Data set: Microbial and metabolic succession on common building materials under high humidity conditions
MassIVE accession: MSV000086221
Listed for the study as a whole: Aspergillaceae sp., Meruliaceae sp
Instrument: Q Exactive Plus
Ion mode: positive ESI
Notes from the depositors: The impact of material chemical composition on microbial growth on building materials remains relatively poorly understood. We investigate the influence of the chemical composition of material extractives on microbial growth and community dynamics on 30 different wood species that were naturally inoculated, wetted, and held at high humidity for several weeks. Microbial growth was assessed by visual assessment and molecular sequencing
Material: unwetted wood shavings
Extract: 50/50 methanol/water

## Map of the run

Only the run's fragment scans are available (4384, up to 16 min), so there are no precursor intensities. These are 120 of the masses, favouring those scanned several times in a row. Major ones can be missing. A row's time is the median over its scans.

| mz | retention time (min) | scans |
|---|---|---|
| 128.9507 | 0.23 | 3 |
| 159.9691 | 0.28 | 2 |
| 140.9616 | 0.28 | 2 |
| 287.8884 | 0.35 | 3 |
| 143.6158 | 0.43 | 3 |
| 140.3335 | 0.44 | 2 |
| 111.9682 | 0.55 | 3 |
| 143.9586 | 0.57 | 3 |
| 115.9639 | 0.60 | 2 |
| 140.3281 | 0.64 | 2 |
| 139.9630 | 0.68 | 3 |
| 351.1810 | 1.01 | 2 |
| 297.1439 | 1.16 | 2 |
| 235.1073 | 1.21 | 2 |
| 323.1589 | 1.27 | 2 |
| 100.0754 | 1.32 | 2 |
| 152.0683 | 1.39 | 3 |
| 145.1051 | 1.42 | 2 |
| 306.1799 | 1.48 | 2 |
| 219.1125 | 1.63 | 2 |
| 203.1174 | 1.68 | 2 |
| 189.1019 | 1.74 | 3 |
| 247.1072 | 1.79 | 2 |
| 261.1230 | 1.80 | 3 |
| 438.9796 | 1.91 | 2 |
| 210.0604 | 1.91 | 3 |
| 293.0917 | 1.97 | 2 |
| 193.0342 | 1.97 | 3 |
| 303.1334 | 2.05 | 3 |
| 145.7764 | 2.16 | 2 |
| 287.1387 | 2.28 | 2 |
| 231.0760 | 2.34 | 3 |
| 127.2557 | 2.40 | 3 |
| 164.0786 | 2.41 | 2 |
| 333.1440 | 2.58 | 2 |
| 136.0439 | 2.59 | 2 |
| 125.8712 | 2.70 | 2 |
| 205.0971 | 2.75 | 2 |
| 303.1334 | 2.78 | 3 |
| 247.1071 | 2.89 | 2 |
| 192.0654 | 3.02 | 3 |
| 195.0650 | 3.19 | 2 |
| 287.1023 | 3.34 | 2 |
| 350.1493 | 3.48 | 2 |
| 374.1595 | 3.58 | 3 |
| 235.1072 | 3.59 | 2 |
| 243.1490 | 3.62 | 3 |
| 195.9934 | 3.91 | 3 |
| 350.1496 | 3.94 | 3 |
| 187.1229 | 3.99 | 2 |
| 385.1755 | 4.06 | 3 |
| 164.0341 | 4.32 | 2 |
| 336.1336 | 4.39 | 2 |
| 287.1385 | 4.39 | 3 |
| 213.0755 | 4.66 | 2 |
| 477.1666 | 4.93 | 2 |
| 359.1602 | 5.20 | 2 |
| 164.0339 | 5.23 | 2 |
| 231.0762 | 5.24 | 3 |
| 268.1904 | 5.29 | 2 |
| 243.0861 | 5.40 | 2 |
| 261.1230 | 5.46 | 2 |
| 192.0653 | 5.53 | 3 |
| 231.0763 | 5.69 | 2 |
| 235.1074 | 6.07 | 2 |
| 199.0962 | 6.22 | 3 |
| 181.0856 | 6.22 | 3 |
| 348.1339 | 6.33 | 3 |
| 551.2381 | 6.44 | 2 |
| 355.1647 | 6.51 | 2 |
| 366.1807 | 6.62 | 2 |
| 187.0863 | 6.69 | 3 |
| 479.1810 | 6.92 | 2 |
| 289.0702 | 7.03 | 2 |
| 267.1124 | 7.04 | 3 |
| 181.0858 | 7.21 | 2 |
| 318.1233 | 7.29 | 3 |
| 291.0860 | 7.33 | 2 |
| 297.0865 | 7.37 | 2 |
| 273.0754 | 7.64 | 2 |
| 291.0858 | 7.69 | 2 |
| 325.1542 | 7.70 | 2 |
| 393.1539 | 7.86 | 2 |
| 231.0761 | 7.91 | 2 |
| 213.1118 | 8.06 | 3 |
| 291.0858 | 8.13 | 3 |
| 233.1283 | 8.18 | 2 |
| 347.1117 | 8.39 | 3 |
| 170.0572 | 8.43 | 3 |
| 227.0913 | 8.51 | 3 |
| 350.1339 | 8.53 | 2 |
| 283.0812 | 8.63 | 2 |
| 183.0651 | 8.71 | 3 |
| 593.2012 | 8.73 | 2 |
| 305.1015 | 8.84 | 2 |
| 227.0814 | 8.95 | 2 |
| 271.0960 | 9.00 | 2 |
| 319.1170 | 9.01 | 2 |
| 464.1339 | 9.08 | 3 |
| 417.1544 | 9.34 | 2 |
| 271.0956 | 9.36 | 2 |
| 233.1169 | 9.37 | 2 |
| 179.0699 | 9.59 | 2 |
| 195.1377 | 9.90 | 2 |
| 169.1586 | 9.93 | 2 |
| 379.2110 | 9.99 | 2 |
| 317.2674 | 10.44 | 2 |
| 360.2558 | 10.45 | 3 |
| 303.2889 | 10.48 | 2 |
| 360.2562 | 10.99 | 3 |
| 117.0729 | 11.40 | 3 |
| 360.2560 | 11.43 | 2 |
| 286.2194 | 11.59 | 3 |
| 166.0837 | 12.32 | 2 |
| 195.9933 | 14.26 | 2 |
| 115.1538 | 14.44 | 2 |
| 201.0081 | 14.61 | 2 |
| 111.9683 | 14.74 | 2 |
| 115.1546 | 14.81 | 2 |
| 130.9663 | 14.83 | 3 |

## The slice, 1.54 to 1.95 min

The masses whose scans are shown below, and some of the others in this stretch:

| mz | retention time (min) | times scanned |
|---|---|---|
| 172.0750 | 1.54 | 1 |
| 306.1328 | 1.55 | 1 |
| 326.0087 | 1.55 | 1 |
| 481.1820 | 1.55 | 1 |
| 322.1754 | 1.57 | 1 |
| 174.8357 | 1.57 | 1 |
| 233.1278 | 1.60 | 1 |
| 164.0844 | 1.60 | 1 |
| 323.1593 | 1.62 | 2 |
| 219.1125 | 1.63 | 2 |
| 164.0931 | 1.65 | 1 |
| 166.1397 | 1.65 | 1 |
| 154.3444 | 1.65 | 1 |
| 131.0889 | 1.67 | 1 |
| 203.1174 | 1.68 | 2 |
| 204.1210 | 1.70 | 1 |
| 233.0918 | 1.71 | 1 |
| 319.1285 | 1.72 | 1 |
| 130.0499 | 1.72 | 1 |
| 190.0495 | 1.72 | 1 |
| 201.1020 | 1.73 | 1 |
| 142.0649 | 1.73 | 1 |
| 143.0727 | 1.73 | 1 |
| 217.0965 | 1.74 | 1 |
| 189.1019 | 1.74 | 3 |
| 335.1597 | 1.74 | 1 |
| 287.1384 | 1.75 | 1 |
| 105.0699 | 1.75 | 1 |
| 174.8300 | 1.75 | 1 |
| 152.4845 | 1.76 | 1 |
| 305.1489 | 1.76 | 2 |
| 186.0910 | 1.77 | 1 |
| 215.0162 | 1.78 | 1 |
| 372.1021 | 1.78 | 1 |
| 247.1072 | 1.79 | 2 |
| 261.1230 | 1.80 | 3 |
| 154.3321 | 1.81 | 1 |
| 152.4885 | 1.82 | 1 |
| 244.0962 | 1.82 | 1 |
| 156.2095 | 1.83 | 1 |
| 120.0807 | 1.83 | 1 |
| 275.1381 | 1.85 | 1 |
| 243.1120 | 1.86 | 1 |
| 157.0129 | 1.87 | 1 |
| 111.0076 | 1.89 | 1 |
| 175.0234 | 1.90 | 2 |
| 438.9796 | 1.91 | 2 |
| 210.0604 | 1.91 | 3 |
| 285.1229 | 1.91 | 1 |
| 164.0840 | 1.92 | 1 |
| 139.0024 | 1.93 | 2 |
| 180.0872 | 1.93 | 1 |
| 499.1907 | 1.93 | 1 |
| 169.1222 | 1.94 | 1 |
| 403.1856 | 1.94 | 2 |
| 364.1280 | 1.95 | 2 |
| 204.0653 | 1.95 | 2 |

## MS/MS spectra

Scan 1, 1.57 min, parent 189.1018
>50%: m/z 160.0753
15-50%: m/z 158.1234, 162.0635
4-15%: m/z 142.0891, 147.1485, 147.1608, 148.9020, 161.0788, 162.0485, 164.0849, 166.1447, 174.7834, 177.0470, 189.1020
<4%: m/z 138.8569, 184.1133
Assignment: C11H13N2O+; most likely C11H12N2O as [M+H]+. No structure assigned. Some main peaks are unassigned, so the spectrum may be mixed.

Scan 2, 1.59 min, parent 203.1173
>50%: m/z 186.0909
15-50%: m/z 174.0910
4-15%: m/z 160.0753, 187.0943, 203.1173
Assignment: The ion is C12H15N2O+. Estimated probability 1.00.
Peak assignments: 160.0753 C10H10NO+ (C2H5N lost) | 174.0910 C11H12NO+ (CH3N lost) | 186.0909 C12H12NO+ (NH3 lost) | 203.1173 C12H15N2O+ (precursor)

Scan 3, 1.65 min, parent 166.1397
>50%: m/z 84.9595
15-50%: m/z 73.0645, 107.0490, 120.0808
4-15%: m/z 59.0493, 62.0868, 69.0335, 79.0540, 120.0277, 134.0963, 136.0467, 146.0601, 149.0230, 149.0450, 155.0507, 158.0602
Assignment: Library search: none. No confident formula.

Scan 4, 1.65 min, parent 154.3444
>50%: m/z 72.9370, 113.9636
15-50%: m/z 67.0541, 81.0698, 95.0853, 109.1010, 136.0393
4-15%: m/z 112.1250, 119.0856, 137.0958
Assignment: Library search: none. No confident formula.

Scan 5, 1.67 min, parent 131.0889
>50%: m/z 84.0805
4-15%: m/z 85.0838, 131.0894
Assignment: Tentatively Pipecolic acid, O=C(O)C1CCCCN1 (C6H11NO2, [M+H]+). Estimated probability 0.62. Likely class: Carboxylic acids and derivatives. The selected precursor is its M+1 isotope peak.

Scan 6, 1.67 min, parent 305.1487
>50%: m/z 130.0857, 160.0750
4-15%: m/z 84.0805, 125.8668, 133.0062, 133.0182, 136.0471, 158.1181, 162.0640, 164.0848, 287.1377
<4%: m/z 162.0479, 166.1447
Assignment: C16H21N2O4+; most likely C16H20N2O4 as [M+H]+. No structure assigned. Estimated probability 0.80.
Peak assignments: 84.0805 C5H10N+ | 130.0857 C6H12NO2+ | 158.1181 C8H16NO2+ | 160.0750 C10H10NO+ | 287.1377 C16H19N2O3+ (H2O lost)

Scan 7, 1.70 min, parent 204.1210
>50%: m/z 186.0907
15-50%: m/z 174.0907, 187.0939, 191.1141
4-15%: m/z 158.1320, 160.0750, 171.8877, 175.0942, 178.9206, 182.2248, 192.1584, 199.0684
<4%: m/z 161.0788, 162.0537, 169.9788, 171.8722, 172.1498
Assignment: C12H15N2O+; most likely C12H14N2O as [M+H]+. No structure assigned. The selected precursor is its M+1 isotope peak. Estimated probability 0.93.

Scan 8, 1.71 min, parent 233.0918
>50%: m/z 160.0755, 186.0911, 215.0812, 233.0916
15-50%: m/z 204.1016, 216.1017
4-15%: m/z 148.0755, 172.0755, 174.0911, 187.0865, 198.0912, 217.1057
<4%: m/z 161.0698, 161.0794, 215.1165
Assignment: C12H13N2O3+; most likely C12H12N2O3 as [M+H]+. No structure assigned. Estimated probability 0.90.
Peak assignments: 148.0755 C9H10NO+ (C3H3NO2 lost) | 160.0755 C10H10NO+ (C2H3NO2 lost) | 172.0755 C11H10NO+ (CH3NO2 lost) | 174.0911 C11H12NO+ (CHNO2 lost) | 187.0865 C11H11N2O+ (CH2O2 lost) | 215.0812 C12H11N2O2+ (H2O lost) | 233.0916 C12H13N2O3+ (precursor)
Candidates for C12H12N2O3 [M+H]+, with the chance of each: nalidixic acid, CCn1cc(C(=O)O)c(=O)c2ccc(C)nc21 24% | none of these 76%

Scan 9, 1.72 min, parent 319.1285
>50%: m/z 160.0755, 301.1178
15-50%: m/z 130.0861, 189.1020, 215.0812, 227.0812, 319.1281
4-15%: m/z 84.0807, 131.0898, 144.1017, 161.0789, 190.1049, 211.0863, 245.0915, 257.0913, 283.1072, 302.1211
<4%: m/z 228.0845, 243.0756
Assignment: C16H19N2O5+; most likely C16H18N2O5 as [M+H]+. No structure assigned. Estimated probability 0.71.
Peak assignments: 84.0807 C5H10N+ | 130.0861 C6H12NO2+ | 144.1017 C7H14NO2+ | 160.0755 C10H10NO+ | 189.1020 C11H13N2O+ | 211.0863 C13H11N2O+ | 215.0812 C12H11N2O2+ | 227.0812 C13H11N2O2+ (C3H8O3 lost) | 245.0915 C13H13N2O3+ (C3H6O2 lost) | 257.0913 C14H13N2O3+ (C2H6O2 lost) | 283.1072 C16H15N2O3+ (2 H2O lost) | 301.1178 C16H17N2O4+ (H2O lost) | 319.1281 C16H19N2O5+ (precursor)

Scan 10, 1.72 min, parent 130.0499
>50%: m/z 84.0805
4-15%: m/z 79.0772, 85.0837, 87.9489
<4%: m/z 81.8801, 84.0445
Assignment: Ion formula probably C5H8NO3+. Some main peaks are unassigned, so the spectrum may be mixed.

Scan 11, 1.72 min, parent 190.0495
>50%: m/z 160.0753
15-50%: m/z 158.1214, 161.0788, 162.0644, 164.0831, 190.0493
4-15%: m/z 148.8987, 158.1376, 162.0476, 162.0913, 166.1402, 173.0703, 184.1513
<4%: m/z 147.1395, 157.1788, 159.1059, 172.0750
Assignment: Ion formula probably C10H8NO3+. This ion alone may not settle the call. Some main peaks are unassigned, so the spectrum may be mixed.

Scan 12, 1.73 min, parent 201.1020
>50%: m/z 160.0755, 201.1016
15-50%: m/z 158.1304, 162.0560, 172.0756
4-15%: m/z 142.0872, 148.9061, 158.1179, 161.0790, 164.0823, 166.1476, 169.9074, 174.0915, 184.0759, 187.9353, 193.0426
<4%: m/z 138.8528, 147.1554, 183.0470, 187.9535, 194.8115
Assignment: The ion is C12H13N2O+. Estimated probability 0.97.
Peak assignments: 160.0755 C10H10NO+ (C2H3N lost) | 172.0756 C11H10NO+ (CH3N lost) | 174.0915 C11H12NO+ (HCN lost) | 184.0759 C12H10NO+ (NH3 lost) | 201.1016 C12H13N2O+ (precursor)

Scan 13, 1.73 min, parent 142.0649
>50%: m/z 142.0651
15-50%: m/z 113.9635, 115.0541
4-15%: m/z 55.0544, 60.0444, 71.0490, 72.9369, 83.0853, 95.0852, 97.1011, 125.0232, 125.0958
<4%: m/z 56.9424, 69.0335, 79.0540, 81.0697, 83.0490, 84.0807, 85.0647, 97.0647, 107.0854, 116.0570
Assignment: The ion is C10H8N+.

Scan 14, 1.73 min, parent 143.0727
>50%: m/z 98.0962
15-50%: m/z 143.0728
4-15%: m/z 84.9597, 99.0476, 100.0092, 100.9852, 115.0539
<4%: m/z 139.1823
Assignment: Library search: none. No confident formula. Small ions: 115.0539 C9H7+.

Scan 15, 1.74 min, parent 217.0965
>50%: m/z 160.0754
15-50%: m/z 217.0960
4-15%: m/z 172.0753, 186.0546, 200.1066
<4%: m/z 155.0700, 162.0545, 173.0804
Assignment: Ion formula probably C12H13N2O2+. Estimated probability 0.76.
Peak assignments: 160.0754 C10H10NO+ (C2H3NO lost) | 172.0753 C11H10NO+ (CH3NO lost) | 186.0546 C11H8NO2+ (CH5N lost) | 217.0960 C12H13N2O2+ (precursor)

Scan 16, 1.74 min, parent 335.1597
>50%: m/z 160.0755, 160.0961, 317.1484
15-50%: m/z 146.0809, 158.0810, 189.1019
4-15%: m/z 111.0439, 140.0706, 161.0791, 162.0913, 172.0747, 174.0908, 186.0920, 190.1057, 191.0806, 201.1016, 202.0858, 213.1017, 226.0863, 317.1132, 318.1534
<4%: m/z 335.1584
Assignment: Ion formula probably C17H23N2O5+. Estimated probability 0.57.
Peak assignments: 111.0439 C6H7O2+ | 140.0706 C7H10NO2+ | 146.0809 C6H12NO3+ | 158.0810 C7H12NO3+ | 160.0755 C10H10NO+ | 160.0961 C7H14NO3+ | 162.0913 C10H12NO+ | 172.0747 C11H10NO+ | 174.0908 C11H12NO+ | 186.0920 C12H12NO+ | 189.1019 C11H13N2O+ | 191.0806 C10H11N2O2+ | 201.1016 C12H13N2O+ | 202.0858 C12H12NO2+ | 213.1017 C13H13N2O+ | 226.0863 C14H12NO2+ | 317.1484 C17H21N2O4+ (H2O lost) | 335.1584 C17H23N2O5+ (precursor)

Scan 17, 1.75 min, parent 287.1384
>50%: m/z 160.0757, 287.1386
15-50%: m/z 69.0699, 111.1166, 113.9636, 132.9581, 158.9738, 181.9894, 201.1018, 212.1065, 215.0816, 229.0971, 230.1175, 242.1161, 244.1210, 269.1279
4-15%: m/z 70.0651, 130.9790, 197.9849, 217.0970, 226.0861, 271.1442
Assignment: Elutes with scan 6, and together they fit one molecule, C16H20N2O4, as [M+H]+ there and [M+H-H2O]+ here. The ion is then C16H19N2O3+.
Peak assignments: 69.0699 C5H9+ | 70.0651 C4H8N+ | 111.1166 C8H15+ | 160.0757 C10H10NO+ | 201.1018 C12H13N2O+ (C4H6O2 lost) | 212.1065 C14H14NO+ (C2H5NO2 lost) | 215.0816 C12H11N2O2+ (C4H8O lost) | 217.0970 C12H13N2O2+ (C4H6O lost) | 226.0861 C14H12NO2+ (C2H7NO lost) | 229.0971 C13H13N2O2+ (C3H6O lost) | 230.1175 C14H16NO2+ (C2H3NO lost) | 242.1161 C15H16NO2+ (CH3NO lost) | 244.1210 C14H16N2O2+• | 269.1279 C16H17N2O2+ (H2O lost) | 287.1386 C16H19N2O3+ (precursor)

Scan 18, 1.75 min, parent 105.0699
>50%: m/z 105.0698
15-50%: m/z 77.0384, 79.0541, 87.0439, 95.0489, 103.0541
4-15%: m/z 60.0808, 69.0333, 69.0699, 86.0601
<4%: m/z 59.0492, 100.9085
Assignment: Ion formula probably C8H9+. May be an in-source fragment.

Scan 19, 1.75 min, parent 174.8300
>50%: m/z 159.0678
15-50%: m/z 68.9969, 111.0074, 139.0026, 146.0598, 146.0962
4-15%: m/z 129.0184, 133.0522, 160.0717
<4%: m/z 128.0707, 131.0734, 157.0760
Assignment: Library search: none. No confident formula.

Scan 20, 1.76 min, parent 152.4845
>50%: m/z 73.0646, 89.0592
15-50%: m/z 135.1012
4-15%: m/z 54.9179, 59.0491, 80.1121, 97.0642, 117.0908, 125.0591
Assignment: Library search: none. No confident formula.

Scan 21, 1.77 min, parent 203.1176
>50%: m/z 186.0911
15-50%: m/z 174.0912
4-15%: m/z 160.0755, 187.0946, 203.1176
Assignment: C12H15N2O+; most likely C12H14N2O as [M+H]+. No structure assigned. Estimated probability 1.00.
Peak assignments: 160.0755 C10H10NO+ (C2H5N lost) | 174.0912 C11H12NO+ (CH3N lost) | 186.0911 C12H12NO+ (NH3 lost) | 203.1176 C12H15N2O+ (precursor)
Candidates for C12H14N2O [M+H]+, with the chance of each: Tetrahydroharmol, CC1NCCc2c1[nH]c1cc(O)ccc21 35% | 1-methyl-2,3,4,9-tetrahydro-1H-pyrido[3,4-b]indol-6-ol, CC1NCCc2c1[nH]c1ccc(O)cc21 9% | 1,2,3,4,5,6-hexahydroazepino[4,5-b]indol-8-ol, Oc1ccc2c3c([nH]c2c1)CCNCC3 8% | 1-methyl-2,3,4,9-tetrahydro-1H-pyrido[3,4-b]indol-5-ol, CC1NCCc2c1[nH]c1cccc(O)c21 5% | none of these 43%

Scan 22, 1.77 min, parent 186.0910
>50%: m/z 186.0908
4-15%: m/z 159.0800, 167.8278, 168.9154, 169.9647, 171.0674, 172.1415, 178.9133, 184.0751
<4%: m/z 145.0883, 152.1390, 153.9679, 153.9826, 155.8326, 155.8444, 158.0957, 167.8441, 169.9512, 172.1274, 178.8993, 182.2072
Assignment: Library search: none. No confident formula. Precursor loses HCN to 159.0800, CO to 158.0957. Small ions: 158.0957 C11H12N+.

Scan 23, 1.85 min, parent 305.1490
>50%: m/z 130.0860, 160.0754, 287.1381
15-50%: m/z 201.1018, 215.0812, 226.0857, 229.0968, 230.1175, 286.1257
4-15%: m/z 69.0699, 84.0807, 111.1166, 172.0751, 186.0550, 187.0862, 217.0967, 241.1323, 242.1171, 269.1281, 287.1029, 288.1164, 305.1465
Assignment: C16H21N2O4+; most likely C16H20N2O4 as [M+H]+. No structure assigned. Estimated probability 0.96.
Peak assignments: 69.0699 C5H9+ | 84.0807 C5H10N+ | 111.1166 C8H15+ | 130.0860 C6H12NO2+ | 160.0754 C10H10NO+ | 172.0751 C11H10NO+ | 186.0550 C11H8NO2+ | 187.0862 C11H11N2O+ | 201.1018 C12H13N2O+ | 215.0812 C12H11N2O2+ (C4H10O2 lost) | 217.0967 C12H13N2O2+ (C4H8O2 lost) | 226.0857 C14H12NO2+ | 229.0968 C13H13N2O2+ (C3H8O2 lost) | 230.1175 C14H16NO2+ (C2H5NO2 lost) | 241.1323 C15H17N2O+ (CH2O2 + H2O lost) | 242.1171 C15H16NO2+ (CH5NO2 lost) | 269.1281 C16H17N2O2+ (2 H2O lost) | 287.1381 C16H19N2O3+ (H2O lost) | 305.1465 C16H21N2O4+ (precursor)

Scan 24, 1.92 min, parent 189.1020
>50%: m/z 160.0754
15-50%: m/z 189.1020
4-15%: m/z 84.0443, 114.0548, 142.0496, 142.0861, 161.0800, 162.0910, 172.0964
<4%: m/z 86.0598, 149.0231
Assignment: C11H13N2O+; most likely C11H12N2O as [M+H]+. No structure assigned. Estimated probability 0.94.
Peak assignments: 84.0443 C4H6NO+ | 160.0754 C10H10NO+ (CH3N lost) | 162.0910 C10H12NO+ (HCN lost) | 189.1020 C11H13N2O+ (precursor)
Candidates for C11H12N2O [M+H]+, with the chance of each: 5-Hydroxytryptoline, Oc1ccc2[nH]c3c(c2c1)CCNC3 10% | 7-methoxy-1,2,3,4-tetrahydropyrrolo[3,4-b]indole, COc1ccc2[nH]c3c(c2c1)CNC3 5% | none of these 85%

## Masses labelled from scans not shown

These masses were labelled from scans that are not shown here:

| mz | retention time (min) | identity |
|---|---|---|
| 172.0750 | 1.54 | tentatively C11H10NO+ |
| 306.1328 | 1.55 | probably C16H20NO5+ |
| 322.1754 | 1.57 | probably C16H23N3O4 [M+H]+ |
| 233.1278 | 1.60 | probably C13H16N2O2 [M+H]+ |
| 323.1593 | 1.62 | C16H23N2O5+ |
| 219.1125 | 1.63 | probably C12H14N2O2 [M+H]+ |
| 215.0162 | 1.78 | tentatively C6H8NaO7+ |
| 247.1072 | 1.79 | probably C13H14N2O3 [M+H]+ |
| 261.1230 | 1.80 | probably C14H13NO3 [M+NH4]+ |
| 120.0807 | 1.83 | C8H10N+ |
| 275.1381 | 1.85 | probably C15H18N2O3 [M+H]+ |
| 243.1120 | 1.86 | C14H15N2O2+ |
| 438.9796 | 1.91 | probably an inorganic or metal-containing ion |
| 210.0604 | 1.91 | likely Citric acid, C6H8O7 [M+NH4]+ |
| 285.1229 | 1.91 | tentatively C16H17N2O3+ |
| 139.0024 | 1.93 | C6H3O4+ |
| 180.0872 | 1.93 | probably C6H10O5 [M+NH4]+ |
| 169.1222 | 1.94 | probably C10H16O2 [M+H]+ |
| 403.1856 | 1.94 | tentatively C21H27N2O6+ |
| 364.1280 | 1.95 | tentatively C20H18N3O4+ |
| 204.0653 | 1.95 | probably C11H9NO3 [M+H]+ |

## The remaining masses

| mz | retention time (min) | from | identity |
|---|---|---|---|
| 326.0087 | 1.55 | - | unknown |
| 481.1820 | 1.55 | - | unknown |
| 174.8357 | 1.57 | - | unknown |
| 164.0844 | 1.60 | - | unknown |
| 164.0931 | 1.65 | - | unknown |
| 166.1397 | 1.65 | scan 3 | unknown |
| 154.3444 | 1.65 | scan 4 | unknown |
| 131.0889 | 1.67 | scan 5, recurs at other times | perhaps an isotope peak of C6H12NO2+ (perhaps background, or a peak's tail) |
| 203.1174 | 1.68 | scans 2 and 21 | probably C12H14N2O [M+H]+ |
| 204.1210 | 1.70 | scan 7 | perhaps an isotope peak of C12H15N2O+ |
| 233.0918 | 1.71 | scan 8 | probably C12H12N2O3 [M+H]+ |
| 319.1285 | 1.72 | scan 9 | probably C16H18N2O5 [M+H]+ |
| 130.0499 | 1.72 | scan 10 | tentatively C5H8NO3+ (the spectrum may be mixed) |
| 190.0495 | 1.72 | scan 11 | tentatively C10H8NO3+ (the spectrum may be mixed) |
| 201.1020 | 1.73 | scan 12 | C12H13N2O+ |
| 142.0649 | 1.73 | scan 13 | probably C10H8N+ |
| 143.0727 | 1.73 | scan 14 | unknown |
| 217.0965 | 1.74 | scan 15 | tentatively C12H13N2O2+ |
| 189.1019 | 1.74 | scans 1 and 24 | probably C11H12N2O [M+H]+ (the spectrum may be mixed) |
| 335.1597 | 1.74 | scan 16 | tentatively C17H23N2O5+ |
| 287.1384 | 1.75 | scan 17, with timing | probably [M+H-H2O]+ of the molecule that gives 305.1489 (C16H20N2O4) |
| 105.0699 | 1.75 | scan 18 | tentatively C8H9+ |
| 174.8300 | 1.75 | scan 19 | unknown |
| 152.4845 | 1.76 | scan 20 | unknown |
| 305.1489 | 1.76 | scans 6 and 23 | probably C16H20N2O4 [M+H]+ |
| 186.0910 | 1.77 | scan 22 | unknown |
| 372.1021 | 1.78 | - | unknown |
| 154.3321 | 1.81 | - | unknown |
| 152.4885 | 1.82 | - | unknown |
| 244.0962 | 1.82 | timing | probably [M+H]+ of the molecule that gives 261.1230 (C14H13NO3) |
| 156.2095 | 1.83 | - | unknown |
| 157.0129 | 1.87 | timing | probably [M+H-2H2O]+ of the molecule that gives 210.0604 (likely Citric acid) |
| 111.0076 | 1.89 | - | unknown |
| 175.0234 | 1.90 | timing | probably [M+H-H2O]+ of the molecule that gives 210.0604 (likely Citric acid) |
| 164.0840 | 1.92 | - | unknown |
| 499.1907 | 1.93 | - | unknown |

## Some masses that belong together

- At 1.76 min, 2 masses probably come from one molecule, C16H20N2O4: 305.1489 [M+H]+ and 287.1384 [M+H-H2O]+.
- At 1.80 min, 2 masses probably come from one molecule, C14H13NO3: 261.1230 [M+NH4]+ and 244.0962 [M+H]+.
- At 1.91 min, 3 masses probably come from one molecule, likely Citric acid (C6H8O7): 210.0604 [M+NH4]+, 175.0234 [M+H-H2O]+ and 157.0129 [M+H-2H2O]+.